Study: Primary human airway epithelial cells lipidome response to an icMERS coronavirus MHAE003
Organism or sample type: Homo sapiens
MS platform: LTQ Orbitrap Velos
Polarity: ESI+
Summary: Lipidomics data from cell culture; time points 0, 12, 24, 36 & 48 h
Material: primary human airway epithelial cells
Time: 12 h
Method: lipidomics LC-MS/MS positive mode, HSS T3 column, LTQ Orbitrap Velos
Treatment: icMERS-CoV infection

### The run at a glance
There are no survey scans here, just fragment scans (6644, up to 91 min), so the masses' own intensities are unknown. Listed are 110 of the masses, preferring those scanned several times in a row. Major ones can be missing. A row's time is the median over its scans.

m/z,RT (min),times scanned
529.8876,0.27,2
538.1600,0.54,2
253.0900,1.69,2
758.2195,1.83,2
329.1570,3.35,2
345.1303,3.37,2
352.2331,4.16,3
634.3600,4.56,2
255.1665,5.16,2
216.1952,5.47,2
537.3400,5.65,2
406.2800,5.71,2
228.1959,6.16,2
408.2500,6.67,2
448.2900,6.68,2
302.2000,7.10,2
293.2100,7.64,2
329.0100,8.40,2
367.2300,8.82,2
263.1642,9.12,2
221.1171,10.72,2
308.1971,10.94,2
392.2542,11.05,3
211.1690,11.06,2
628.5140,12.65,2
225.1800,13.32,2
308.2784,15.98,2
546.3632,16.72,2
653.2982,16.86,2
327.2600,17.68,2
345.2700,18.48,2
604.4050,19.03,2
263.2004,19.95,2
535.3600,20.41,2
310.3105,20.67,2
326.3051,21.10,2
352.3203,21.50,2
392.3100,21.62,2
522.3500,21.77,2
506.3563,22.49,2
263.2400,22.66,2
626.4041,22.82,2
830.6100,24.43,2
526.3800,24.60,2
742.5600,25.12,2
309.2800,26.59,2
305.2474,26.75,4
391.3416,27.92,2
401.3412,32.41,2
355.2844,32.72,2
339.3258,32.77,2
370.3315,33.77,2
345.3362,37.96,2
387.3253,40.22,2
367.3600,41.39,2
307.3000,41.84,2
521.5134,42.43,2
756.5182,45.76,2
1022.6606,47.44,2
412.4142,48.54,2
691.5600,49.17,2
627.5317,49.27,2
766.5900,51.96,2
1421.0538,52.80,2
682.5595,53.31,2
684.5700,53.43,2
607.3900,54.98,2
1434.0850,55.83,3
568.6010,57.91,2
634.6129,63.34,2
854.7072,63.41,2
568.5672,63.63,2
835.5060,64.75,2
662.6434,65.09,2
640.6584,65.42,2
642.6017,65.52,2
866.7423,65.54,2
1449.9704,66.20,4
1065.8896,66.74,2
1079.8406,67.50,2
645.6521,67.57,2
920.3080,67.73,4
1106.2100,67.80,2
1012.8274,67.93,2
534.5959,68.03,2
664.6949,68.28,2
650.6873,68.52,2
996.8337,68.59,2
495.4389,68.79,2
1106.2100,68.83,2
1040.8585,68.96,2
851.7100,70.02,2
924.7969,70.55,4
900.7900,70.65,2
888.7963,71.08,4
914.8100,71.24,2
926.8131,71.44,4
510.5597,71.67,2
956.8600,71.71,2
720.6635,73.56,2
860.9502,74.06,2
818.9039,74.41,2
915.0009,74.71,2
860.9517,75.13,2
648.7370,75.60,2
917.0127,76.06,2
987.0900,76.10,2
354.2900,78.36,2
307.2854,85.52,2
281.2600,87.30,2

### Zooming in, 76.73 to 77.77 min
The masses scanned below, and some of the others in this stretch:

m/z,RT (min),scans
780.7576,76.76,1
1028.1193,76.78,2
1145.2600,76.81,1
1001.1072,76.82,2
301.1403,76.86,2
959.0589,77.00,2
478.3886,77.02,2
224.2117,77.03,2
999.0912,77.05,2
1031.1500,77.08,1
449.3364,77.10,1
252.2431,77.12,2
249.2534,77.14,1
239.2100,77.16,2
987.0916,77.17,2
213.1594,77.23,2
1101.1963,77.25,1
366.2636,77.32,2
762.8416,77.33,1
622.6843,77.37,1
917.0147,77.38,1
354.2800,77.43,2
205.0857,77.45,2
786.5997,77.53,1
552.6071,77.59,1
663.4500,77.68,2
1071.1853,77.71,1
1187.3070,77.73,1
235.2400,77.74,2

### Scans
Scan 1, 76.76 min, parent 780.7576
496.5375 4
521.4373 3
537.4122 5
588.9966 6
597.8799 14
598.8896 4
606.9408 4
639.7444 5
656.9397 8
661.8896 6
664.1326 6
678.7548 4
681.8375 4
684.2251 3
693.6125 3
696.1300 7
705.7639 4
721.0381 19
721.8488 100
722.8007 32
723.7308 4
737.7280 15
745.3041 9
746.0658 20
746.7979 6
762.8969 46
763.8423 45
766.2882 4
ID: Tentative composition C53H98NO2+. Some main peaks are unassigned, so the spectrum may be mixed.

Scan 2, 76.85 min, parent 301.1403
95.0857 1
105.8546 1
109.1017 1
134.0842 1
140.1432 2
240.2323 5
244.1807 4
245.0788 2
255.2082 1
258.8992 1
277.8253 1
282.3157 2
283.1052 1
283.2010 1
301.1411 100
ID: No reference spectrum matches. No confident formula. Losses from the precursor: C4H8 to 245.0788. Low-mass fragments fit 140.1432 C9H18N+, 109.1017 C8H13+, 95.0857 C7H11+.

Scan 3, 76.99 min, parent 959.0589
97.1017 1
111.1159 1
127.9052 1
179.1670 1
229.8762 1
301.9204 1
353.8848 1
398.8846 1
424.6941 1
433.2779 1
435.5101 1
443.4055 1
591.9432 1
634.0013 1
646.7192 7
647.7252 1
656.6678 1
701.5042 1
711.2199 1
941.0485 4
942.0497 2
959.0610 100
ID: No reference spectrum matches. No confident formula. Losses from the precursor: H2O to 941.0485. Low-mass fragments fit 111.1159 C8H15+, 97.1017 C7H13+.

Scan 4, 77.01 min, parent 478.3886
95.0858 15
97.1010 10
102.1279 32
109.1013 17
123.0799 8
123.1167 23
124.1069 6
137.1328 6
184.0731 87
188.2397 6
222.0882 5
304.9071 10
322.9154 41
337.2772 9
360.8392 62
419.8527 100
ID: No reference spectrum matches. No confident formula. Low-mass fragments fit 123.1167 C9H15+, 109.1013 C8H13+, 102.1279 C6H16N+, 97.1010 C7H13+, 95.0858 C7H11+.

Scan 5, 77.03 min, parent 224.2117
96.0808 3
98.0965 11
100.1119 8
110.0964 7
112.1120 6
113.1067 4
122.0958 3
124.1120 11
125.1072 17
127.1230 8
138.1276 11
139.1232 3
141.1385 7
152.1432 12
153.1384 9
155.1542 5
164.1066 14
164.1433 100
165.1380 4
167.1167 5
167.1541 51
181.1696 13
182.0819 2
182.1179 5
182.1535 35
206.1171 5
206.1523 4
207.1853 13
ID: Fragments: 167.1541 C10H19N2+, 164.1433 C11H18N+, 125.1072 C7H13N2+. C13H26N3+; most likely C13H25N3 as [M+H]+. No structure assigned.
Chance of each structure for C13H25N3 [M+H]+: CC(C)C1N2CC3(C)CN1CC(C)(C2)C3N (11%); something else (89%)

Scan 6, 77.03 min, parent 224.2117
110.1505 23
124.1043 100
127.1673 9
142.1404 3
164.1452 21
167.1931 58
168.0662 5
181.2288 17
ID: Ion formula C13H26N3+; adduct and structure open. A better scan would help confirm this. Some main peaks are unassigned, so the spectrum may be mixed.

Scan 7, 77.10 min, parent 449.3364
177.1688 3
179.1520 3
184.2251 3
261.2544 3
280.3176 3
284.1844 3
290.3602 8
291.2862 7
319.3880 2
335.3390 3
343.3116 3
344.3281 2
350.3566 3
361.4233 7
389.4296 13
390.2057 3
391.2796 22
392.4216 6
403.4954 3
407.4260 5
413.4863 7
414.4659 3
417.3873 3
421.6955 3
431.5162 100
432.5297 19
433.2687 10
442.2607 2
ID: Tentative composition C26H45N2O4+. A better scan would help confirm this.

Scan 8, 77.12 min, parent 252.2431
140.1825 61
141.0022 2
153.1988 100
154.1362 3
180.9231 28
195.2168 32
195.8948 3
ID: Ion formula C15H30N3+; adduct and structure open. A better scan would help confirm this. Some main peaks are unassigned, so the spectrum may be mixed.

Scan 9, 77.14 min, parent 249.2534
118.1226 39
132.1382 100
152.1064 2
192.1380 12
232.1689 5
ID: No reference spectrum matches. No confident formula. Low-mass fragments fit 132.1382 C7H18NO+, 118.1226 C6H16NO+.

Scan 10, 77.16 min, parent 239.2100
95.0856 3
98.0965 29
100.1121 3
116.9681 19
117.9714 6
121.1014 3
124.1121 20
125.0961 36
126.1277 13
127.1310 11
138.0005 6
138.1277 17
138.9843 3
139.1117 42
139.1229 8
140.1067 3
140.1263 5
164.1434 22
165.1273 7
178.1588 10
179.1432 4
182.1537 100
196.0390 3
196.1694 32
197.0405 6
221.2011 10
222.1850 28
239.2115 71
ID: C14H27N2O+; most likely C14H26N2O as [M+H]+. No structure assigned.

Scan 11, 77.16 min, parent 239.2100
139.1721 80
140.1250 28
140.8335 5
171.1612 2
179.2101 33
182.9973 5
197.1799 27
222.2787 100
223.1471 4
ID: Ion formula C14H27N2O+; adduct and structure open. A better scan would help confirm this. Some main peaks are unassigned, so the spectrum may be mixed.

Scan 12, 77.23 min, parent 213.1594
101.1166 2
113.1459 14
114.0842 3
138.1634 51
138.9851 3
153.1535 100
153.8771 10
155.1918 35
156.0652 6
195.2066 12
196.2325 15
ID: Ion formula C11H21N2O2+; adduct and structure open. A better scan would help confirm this. Some main peaks are unassigned, so the spectrum may be mixed.

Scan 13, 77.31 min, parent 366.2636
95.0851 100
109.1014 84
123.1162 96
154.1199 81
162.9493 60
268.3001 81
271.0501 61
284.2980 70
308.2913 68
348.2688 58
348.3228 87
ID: Tentative composition C21H36NO4+.

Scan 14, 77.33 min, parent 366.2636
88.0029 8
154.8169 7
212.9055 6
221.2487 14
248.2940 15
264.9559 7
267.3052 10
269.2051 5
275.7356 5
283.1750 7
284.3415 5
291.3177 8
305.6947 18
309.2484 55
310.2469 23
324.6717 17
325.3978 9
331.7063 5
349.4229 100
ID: Tentative composition C21H36NO4+. A better scan would help confirm this. Some main peaks are unassigned, so the spectrum may be mixed.

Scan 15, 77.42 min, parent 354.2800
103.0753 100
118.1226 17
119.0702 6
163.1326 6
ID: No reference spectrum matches. No confident formula. Low-mass fragments fit 163.1326 C8H19O3+, 119.0702 C5H11O3+, 118.1226 C6H16NO+.

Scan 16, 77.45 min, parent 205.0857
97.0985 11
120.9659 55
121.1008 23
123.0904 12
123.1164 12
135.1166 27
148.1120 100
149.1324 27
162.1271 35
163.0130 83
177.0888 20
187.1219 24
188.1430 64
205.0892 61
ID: Tentative composition C12H13O3+. A better scan would help confirm this.

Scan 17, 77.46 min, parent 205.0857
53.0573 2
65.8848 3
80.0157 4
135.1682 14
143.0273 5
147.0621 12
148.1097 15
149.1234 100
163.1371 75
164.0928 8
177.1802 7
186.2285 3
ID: Tentative composition C12H13O3+. A better scan would help confirm this. Some main peaks are unassigned, so the spectrum may be mixed.

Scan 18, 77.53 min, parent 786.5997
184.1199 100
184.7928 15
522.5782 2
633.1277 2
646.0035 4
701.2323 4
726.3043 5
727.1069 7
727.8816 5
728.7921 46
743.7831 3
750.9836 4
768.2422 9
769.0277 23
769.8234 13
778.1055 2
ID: Tentative composition C44H85NO8P+. Some main peaks are unassigned, so the spectrum may be mixed.

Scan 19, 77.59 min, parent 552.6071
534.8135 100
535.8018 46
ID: Tentative composition C37H78NO+. A better scan would help confirm this.

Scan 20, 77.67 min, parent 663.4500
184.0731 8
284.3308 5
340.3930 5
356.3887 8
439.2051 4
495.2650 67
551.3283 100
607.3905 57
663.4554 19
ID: Fragments: 551.3283 C34H48O4P+, 495.2650 C30H40O4P+. Likely Tris(2,4-di-tert-butylphenyl)phosphate, CC(C)(C)c1ccc(OP(=O)(Oc2ccc(C(C)(C)C)cc2C(C)(C)C)Oc2ccc(C(C)(C)C)cc2C(C)(C)C)c(C(C)(C)C)c1 (C42H63O4P, [M+H]+). Likely class: Organic phosphoric acids and derivatives.
Chance of each structure for C42H63O4P [M+H]+: Tris(2,4-di-tert-butylphenyl)phosphate, CC(C)(C)c1ccc(OP(=O)(Oc2ccc(C(C)(C)C)cc2C(C)(C)C)Oc2ccc(C(C)(C)C)cc2C(C)(C)C)c(C(C)(C)C)c1 (78%); tris(3,5-ditert-butylphenyl) phosphate, CC(C)(C)c1cc(OP(=O)(Oc2cc(C(C)(C)C)cc(C(C)(C)C)c2)Oc2cc(C(C)(C)C)cc(C(C)(C)C)c2)cc(C(C)(C)C)c1 (4%); something else (18%)

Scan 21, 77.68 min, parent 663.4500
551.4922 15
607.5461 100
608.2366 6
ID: Ion formula C42H64O4P+; adduct and structure open. A better scan would help confirm this. Some main peaks are unassigned, so the spectrum may be mixed.

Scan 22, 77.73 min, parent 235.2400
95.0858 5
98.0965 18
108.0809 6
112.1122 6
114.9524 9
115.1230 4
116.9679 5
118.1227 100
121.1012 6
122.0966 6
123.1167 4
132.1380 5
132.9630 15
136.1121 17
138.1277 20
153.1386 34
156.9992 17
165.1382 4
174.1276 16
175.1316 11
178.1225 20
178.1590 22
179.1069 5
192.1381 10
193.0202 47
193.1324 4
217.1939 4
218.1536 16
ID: The ion at 118.1227 would be the monomer if this is a proton-bound dimer. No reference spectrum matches. No confident formula. Low-mass fragments fit 118.1227 C6H16NO+.

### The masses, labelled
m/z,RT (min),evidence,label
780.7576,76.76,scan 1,tentatively C53H98NO2+ (the spectrum may be mixed)
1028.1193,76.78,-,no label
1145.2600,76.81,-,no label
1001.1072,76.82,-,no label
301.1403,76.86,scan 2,no label
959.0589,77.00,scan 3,no label
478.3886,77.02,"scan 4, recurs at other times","no label (perhaps background, or a peak's tail)"
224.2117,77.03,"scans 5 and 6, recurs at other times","probably C13H25N3 [M+H]+ (perhaps background, or a peak's tail)"
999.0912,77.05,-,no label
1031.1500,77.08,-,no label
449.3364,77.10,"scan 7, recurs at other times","tentatively C26H45N2O4+ (perhaps background, or a peak's tail)"
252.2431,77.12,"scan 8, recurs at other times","probably C15H30N3+ (the spectrum may be mixed) (perhaps background, or a peak's tail)"
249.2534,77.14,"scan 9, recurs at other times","no label (perhaps background, or a peak's tail)"
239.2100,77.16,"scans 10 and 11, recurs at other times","probably C14H26N2O [M+H]+ (perhaps background, or a peak's tail)"
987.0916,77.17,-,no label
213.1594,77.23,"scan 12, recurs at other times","probably C11H21N2O2+ (the spectrum may be mixed) (perhaps background, or a peak's tail)"
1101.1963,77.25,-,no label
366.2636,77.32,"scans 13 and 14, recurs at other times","tentatively C21H36NO4+ (perhaps background, or a peak's tail)"
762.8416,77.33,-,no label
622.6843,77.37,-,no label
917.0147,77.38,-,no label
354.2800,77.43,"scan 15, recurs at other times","no label (perhaps background, or a peak's tail)"
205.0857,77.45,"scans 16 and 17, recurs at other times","tentatively C12H13O3+ (perhaps background, or a peak's tail)"
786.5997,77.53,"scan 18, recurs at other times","tentatively C44H85NO8P+ (the spectrum may be mixed) (perhaps background, or a peak's tail)"
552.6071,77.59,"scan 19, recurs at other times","tentatively C37H78NO+ (perhaps background, or a peak's tail)"
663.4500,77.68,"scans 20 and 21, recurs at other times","likely Tris(2,4-di-tert-butylphenyl)phosphate, C42H63O4P [M+H]+, usually a lab contaminant (perhaps background, or a peak's tail)"
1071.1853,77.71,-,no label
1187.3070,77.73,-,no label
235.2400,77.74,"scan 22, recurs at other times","no label (perhaps background, or a peak's tail)"